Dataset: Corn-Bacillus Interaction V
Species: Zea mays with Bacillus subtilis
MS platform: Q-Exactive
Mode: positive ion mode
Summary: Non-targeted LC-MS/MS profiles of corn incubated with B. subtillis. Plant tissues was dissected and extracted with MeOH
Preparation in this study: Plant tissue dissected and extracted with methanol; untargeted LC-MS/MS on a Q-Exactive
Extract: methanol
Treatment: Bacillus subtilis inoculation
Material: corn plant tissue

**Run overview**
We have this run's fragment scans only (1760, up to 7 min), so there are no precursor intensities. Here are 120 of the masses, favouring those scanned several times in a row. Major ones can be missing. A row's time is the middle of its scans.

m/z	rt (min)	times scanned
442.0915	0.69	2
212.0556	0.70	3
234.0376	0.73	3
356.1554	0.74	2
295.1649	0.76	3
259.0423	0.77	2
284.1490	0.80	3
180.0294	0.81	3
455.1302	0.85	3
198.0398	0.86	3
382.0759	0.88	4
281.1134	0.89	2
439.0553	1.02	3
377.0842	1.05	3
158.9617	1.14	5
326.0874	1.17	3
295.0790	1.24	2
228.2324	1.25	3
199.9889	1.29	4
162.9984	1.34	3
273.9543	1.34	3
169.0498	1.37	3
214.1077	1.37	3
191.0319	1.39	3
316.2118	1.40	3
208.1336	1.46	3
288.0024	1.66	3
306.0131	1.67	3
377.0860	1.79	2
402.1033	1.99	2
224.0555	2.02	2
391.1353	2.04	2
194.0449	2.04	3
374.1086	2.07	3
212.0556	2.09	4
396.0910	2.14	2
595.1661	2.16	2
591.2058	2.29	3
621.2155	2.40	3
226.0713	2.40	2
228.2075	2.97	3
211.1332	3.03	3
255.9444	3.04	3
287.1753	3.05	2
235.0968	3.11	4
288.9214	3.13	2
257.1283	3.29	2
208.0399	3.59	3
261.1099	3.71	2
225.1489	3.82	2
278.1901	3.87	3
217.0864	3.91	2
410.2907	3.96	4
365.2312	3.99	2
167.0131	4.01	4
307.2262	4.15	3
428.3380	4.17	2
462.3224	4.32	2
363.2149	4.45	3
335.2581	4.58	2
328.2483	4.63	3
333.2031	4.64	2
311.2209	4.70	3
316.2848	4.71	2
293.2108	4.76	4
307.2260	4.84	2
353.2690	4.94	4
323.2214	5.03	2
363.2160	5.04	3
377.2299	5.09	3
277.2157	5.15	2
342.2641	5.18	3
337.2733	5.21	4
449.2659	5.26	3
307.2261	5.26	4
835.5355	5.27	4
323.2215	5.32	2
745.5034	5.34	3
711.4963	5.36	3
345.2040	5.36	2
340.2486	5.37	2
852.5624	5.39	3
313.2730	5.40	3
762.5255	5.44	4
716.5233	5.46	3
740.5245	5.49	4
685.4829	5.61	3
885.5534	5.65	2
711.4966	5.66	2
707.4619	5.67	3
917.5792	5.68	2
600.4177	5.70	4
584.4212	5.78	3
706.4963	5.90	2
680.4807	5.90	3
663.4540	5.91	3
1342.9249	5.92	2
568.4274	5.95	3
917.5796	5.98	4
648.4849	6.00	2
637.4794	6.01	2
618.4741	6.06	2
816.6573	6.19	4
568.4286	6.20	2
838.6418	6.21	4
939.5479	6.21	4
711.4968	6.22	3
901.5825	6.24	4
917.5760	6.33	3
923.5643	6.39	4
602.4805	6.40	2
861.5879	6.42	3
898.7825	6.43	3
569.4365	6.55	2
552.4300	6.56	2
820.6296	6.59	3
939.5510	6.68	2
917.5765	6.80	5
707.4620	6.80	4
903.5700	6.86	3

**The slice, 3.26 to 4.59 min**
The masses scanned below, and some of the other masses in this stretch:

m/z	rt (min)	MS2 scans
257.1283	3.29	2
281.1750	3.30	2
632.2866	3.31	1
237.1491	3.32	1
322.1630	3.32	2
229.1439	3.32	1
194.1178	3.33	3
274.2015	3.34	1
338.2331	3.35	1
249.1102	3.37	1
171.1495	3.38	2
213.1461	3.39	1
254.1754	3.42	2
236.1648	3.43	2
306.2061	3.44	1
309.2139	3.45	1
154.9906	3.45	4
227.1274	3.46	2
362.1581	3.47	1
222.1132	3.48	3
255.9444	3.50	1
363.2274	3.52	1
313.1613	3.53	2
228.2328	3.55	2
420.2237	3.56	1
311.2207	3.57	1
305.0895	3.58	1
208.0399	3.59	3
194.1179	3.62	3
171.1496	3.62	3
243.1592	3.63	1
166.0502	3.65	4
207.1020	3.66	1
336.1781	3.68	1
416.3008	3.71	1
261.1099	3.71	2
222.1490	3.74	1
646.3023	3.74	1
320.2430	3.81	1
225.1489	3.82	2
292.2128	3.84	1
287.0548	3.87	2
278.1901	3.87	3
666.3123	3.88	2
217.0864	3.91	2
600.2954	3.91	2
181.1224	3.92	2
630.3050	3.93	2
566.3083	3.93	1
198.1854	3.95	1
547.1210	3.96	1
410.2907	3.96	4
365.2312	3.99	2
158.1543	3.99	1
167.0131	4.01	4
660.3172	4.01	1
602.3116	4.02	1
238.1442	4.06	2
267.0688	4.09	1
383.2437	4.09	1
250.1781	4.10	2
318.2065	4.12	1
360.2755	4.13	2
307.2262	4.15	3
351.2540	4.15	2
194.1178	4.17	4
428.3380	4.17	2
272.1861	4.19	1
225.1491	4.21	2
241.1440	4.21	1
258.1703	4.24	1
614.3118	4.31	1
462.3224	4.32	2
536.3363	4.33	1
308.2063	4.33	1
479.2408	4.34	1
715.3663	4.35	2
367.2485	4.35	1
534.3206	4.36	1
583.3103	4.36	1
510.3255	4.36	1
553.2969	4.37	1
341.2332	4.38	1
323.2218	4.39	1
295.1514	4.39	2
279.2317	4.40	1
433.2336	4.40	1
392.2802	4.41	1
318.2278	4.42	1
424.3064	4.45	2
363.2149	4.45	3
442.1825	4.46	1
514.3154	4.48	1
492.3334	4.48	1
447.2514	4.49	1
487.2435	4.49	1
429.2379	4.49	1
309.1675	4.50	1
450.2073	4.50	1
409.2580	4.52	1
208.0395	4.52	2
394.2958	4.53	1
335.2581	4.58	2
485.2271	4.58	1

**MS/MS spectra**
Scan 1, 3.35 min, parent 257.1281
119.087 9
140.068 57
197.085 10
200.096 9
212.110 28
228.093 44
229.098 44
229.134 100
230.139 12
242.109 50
Mass differences fit CO to 229.134. Formula: undetermined. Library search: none.

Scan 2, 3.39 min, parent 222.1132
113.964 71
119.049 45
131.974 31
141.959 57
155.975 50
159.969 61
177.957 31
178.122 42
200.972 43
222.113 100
Mass differences fit CO2 to 178.122. The ion is C12H16NO3+. A better scan would help confirm this. Some main peaks are unassigned, so the spectrum may be mixed.

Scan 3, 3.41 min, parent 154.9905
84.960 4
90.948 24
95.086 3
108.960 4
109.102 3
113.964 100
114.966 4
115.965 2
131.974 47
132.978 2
Reads as inorganic or metal-containing ion.

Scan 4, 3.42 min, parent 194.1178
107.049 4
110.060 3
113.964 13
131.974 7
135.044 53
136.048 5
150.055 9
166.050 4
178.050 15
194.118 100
Mass differences fit C3H9N to 135.044. Assigned product ions: 150.055 C8H8NO2+, 135.044 C8H7O2+, 110.060 C6H8NO+, 107.049 C7H7O+. Likely formula C11H15NO2 ([M+H]+, ion C11H16NO2+).

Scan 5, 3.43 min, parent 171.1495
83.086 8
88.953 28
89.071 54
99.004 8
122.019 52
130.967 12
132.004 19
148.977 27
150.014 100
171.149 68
Ion formula probably C9H19N2O+. The call may need more than this one scan. Some main peaks are unassigned, so the spectrum may be mixed.

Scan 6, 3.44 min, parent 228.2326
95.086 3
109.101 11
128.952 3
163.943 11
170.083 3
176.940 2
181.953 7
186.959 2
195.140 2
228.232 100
Fragments: 109.101 C8H13+, 95.086 C7H11+. Ion formula probably C14H30NO+.

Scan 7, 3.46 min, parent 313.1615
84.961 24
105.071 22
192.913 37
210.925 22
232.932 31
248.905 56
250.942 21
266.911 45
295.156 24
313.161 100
Ion formula probably C14H26NaO6+. A better scan would help confirm this. Some main peaks are unassigned, so the spectrum may be mixed.

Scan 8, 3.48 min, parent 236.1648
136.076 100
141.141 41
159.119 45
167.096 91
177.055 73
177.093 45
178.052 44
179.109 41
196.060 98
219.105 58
Formula: undetermined. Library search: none.

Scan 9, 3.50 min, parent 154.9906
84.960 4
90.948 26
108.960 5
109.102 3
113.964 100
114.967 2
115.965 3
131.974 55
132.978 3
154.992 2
Reads as inorganic or metal-containing ion.

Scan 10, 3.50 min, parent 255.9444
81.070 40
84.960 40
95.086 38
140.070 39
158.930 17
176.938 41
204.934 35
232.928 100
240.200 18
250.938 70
Reads as inorganic or metal-containing ion.

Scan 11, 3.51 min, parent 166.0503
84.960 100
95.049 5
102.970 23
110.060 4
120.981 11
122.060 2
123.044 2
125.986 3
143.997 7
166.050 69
Likely calcium adduct ion: CaC2H12N3O3+.

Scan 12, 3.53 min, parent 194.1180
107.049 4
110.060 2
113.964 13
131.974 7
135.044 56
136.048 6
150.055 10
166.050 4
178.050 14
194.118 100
Mass differences fit C3H9N to 135.044. Fragments: 150.055 C8H8NO2+, 135.044 C8H7O2+, 107.049 C7H7O+. Likely formula C11H15NO2 ([M+H]+, ion C11H16NO2+).

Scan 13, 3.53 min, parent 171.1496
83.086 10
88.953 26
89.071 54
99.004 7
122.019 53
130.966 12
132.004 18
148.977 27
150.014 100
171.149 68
Ion formula probably C9H19N2O+. The call may need more than this one scan. Some main peaks are unassigned, so the spectrum may be mixed.

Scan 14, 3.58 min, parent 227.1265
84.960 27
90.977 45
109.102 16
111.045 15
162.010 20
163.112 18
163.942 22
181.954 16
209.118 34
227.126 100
Low-mass fragments fit 163.112 C11H15O+. Formula: undetermined. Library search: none.

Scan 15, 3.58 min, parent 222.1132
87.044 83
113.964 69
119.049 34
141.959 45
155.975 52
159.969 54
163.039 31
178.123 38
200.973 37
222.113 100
Mass differences fit CO2 to 178.123, C3H9N to 163.039. Ion formula probably C12H16NO3+. A better scan would help confirm this. Some main peaks are unassigned, so the spectrum may be mixed.

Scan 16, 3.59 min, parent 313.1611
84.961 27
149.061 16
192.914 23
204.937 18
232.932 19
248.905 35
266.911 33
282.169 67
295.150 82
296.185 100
Mass differences fit H2O to 295.150. Formula: undetermined. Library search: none.

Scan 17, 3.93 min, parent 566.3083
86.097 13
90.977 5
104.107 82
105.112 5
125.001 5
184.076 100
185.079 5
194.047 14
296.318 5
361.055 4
Peaks explained: 184.076 C12H10NO+, 104.107 C5H14NO+. Ion formula probably C26H49NO10P+.

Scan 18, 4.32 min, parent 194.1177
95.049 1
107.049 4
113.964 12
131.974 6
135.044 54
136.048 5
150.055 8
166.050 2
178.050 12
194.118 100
Mass differences fit C3H9N to 135.044. Peaks explained: 150.055 C8H8NO2+, 135.044 C8H7O2+. Likely formula C11H15NO2 ([M+H]+, ion C11H16NO2+).

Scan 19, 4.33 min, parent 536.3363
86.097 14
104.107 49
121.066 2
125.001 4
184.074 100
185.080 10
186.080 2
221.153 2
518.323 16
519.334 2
Mass differences fit H2O to 518.323. Fragments: 518.323 C26H49NO7P+, 184.074 C5H15NO4P+, 104.107 C5H14NO+, 86.097 C5H12N+. Tentatively the lipid LPC 18:2;O (C26H50NO8P, [M+H]+).

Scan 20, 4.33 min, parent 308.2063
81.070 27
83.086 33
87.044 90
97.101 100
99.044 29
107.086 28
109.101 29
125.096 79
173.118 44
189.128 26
Formula candidates: C14H30NO6+, score 0.64. Top candidate: [M+NH4]+ of C14H26O6. Under C14H30NO6+: assigned product ions: 97.101 C7H13+, 87.044 C4H7O2+. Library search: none.

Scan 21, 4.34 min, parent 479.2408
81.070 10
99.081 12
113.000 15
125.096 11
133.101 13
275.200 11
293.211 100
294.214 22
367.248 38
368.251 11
Low-mass fragments fit 133.101 C10H13+, 81.070 C6H9+. Formula: undetermined. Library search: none.

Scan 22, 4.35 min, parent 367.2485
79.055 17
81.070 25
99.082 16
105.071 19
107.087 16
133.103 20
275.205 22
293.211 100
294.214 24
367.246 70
Ion formula probably C21H35O5+. A better scan would help confirm this.
Ranked candidates for C21H34O5 [M+H]+:
Cortolone, CC12CCC(O)CC1CCC1C2C(=O)CC2(C)C1CCC2(O)C(O)CO (0.10)
something else (0.90)

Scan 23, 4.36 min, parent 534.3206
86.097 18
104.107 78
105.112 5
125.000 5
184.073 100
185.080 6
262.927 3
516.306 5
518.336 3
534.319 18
Fragment formulas: 184.073 C5H15NO4P+, 104.107 C5H14NO+, 86.097 C5H12N+. Probably PC 18:2, C26H48NO8P, as [M+H]+.

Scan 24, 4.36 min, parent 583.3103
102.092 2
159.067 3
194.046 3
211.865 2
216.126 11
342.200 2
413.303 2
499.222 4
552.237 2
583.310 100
The ion is C28H48NaO11+. Another ion of the same compound would help confirm this.

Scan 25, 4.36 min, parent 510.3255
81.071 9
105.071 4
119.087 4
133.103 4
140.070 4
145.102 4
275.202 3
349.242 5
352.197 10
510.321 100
Low-mass fragments fit 105.071 C8H9+, 81.071 C6H9+. Formula: undetermined. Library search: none.

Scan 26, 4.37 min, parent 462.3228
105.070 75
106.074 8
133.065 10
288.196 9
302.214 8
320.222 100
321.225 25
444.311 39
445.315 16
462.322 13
Mass differences fit H2O to 444.311. Ion formula probably C27H44NO5+. A better scan would help confirm this.

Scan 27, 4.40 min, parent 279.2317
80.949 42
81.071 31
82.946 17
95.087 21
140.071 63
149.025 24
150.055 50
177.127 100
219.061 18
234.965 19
Ion formula probably C18H31O2+. A better scan would help confirm this.

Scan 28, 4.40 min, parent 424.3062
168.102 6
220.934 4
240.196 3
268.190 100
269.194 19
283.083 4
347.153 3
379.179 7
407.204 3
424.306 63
Formula candidates: C24H42NO5+, score 0.60. Under C24H42NO5+: peaks explained: 268.190 C15H26NO3+, 168.102 C9H14NO2+. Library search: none.

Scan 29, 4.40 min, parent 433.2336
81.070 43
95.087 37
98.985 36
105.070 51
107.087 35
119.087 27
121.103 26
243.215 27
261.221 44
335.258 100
Mass differences fit H3PO4 to 335.258. Ion formula probably C21H38O7P+. A better scan would help confirm this.

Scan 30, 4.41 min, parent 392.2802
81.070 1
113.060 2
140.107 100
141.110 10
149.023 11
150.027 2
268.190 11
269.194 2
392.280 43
Formula candidates: C23H38NO4+, score 0.80. Top candidate: [M+H]+ of C23H37NO4. Under C23H38NO4+: peaks explained: 268.190 C15H26NO3+, 149.023 C8H5O3+, 140.107 C8H14NO+. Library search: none.

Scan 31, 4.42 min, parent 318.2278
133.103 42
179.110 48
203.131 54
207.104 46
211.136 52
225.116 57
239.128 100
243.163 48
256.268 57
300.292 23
Ion formula probably C16H32NO5+. The call may need more than this one scan. Some main peaks are unassigned, so the spectrum may be mixed.

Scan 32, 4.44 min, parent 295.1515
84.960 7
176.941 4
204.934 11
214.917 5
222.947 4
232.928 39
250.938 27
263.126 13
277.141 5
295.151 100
Mass differences fit H2O to 277.141, CH4O to 263.126. Fragment formulas: 277.141 C14H22NaO4+, 263.126 C13H20NaO4+. Likely formula C14H24O5 ([M+Na]+, ion C14H24NaO5+).

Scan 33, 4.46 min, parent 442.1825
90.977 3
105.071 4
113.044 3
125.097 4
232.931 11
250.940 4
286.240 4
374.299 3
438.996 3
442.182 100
Low-mass fragments fit 125.097 C8H13O+, 105.071 C8H9+. Formula: undetermined. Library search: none.

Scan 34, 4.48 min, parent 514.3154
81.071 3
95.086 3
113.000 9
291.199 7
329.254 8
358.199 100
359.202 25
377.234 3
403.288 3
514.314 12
Ion formula probably C28H45NNaO6+. Another ion of the same compound would help confirm this.

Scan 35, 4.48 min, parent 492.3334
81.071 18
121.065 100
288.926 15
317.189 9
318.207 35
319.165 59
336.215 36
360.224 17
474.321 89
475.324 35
Mass differences fit H2O to 474.321. Ion formula probably C28H46NO6+. A better scan would help confirm this.

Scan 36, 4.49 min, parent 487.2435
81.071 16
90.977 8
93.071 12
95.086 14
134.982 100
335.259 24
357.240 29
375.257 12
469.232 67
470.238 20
Mass differences fit H2O to 469.232. Fragment formulas: 469.232 C22H39NaO7P+, 335.259 C21H35O3+, 134.982 CH5NaO4P+. Ion formula probably C22H41NaO8P+.

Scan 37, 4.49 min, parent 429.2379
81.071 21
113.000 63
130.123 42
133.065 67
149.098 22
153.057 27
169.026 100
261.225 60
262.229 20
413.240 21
Low-mass fragments fit 81.071 C6H9+. Formula: undetermined. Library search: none.

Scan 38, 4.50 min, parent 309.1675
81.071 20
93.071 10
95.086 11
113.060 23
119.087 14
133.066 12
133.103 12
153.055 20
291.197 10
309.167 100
Assigned ions: 153.055 C8H9O3+, 113.060 C6H9O2+, 95.086 C7H11+, 93.071 C7H9+, 81.071 C6H9+. Likely formula C15H26O5 ([M+Na]+, ion C15H26NaO5+).

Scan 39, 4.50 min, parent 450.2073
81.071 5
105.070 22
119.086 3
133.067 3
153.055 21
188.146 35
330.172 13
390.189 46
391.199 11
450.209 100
Low-mass fragments fit 119.086 C9H11+, 105.070 C8H9+, 81.071 C6H9+. Formula: undetermined. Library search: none.

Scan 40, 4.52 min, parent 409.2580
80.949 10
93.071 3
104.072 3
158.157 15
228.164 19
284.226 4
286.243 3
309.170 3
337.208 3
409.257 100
Ion formula probably C23H37O6+. A better scan would help confirm this.

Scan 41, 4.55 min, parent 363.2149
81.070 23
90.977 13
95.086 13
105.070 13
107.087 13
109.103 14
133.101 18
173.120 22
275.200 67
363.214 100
Likely formula C19H32O5 ([M+Na]+, ion C19H32NaO5+). A better scan would help confirm this.

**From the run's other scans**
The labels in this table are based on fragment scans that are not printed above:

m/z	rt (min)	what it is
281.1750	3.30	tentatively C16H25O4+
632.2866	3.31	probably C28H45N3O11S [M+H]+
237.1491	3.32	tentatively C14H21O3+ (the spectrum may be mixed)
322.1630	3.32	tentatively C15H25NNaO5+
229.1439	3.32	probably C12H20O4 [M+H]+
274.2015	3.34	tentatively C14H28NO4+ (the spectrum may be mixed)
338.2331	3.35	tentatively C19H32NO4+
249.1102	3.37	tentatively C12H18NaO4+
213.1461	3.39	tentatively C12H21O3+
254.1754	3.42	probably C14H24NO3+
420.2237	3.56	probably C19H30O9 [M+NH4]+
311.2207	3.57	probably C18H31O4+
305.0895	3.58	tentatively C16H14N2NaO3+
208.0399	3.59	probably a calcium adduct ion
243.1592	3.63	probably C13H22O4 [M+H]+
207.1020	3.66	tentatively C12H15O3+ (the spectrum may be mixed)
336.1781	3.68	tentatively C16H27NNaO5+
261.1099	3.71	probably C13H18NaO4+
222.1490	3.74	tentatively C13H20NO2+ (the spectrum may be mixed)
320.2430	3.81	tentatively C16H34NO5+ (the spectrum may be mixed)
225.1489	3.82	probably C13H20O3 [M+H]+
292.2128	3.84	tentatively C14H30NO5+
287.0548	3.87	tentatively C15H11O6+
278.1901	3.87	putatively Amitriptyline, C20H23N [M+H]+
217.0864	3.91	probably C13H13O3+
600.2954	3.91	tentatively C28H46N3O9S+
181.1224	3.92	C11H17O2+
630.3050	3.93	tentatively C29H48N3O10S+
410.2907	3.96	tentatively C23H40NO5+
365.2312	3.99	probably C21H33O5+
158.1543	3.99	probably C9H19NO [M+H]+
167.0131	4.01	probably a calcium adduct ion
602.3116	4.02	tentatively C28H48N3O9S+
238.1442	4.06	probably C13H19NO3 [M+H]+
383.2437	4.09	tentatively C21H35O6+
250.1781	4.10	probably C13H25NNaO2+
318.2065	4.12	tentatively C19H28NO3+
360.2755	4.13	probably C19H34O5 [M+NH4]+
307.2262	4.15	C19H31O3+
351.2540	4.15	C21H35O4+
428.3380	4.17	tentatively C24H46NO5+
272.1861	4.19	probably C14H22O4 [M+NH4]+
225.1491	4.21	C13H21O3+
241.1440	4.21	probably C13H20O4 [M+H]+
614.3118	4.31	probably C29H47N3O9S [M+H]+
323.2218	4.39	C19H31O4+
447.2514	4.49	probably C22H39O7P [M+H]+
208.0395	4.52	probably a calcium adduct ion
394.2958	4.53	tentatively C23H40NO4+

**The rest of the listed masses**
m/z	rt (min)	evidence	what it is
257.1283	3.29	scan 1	no label
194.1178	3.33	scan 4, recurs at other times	probably C11H15NO2 [M+H]+ (perhaps background, or a peak's tail)
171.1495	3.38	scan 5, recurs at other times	tentatively C9H19N2O+ (the spectrum may be mixed) (perhaps background, or a peak's tail)
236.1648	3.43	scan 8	no label
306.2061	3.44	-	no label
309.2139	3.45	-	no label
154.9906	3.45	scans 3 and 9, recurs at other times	probably an inorganic or metal-containing ion (perhaps background, or a peak's tail)
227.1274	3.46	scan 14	no label
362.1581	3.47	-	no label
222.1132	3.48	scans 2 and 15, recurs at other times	probably C12H16NO3+ (the spectrum may be mixed) (perhaps background, or a peak's tail)
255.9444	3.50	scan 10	probably an inorganic or metal-containing ion
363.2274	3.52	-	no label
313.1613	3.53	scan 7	tentatively C14H26NaO6+ (the spectrum may be mixed)
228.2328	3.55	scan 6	tentatively C14H30NO+
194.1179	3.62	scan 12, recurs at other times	probably C11H15NO2 [M+H]+ (perhaps background, or a peak's tail)
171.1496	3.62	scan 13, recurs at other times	tentatively C9H19N2O+ (the spectrum may be mixed) (perhaps background, or a peak's tail)
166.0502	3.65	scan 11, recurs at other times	probably a calcium adduct ion (perhaps background, or a peak's tail)
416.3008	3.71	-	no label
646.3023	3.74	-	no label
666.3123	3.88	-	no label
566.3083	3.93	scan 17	tentatively C26H49NO10P+
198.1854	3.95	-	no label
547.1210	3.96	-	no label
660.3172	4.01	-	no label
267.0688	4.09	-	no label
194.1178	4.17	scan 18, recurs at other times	probably C11H15NO2 [M+H]+ (perhaps background, or a peak's tail)
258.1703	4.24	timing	probably [M+NH4]+ of the molecule that gives 241.1440 (C13H20O4)
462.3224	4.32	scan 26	tentatively C27H44NO5+
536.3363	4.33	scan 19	tentatively LPC 18:2;O, C26H50NO8P [M+H]+
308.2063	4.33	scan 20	no label
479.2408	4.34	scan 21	no label
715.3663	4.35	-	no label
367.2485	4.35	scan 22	tentatively C21H35O5+
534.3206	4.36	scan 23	likely PC 18:2, C26H48NO8P [M+H]+
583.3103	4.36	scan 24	probably C28H48NaO11+
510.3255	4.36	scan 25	no label
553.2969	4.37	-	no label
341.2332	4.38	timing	probably [M+H]+ of the molecule that gives 363.2149 (C19H32O5)
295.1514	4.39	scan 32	probably C14H24O5 [M+Na]+
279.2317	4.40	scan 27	tentatively C18H31O2+
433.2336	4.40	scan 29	tentatively C21H38O7P+
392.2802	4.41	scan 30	no label
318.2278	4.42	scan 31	tentatively C16H32NO5+ (the spectrum may be mixed)
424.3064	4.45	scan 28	no label
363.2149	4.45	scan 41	probably C19H32O5 [M+Na]+
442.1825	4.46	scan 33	no label
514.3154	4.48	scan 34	tentatively C28H45NNaO6+
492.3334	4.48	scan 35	tentatively C28H46NO6+
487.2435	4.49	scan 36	tentatively C22H41NaO8P+
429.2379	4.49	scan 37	no label
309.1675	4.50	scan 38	probably C15H26O5 [M+Na]+
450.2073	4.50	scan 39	no label
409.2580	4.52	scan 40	tentatively C23H37O6+
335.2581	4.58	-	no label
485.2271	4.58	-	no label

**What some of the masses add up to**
- At 4.21 min, 2 masses probably come from one molecule, C13H20O4: 241.1440 [M+H]+ and 258.1703 [M+NH4]+.
- At 4.45 min, 2 masses probably come from one molecule, C19H32O5: 363.2149 [M+Na]+ and 341.2332 [M+H]+.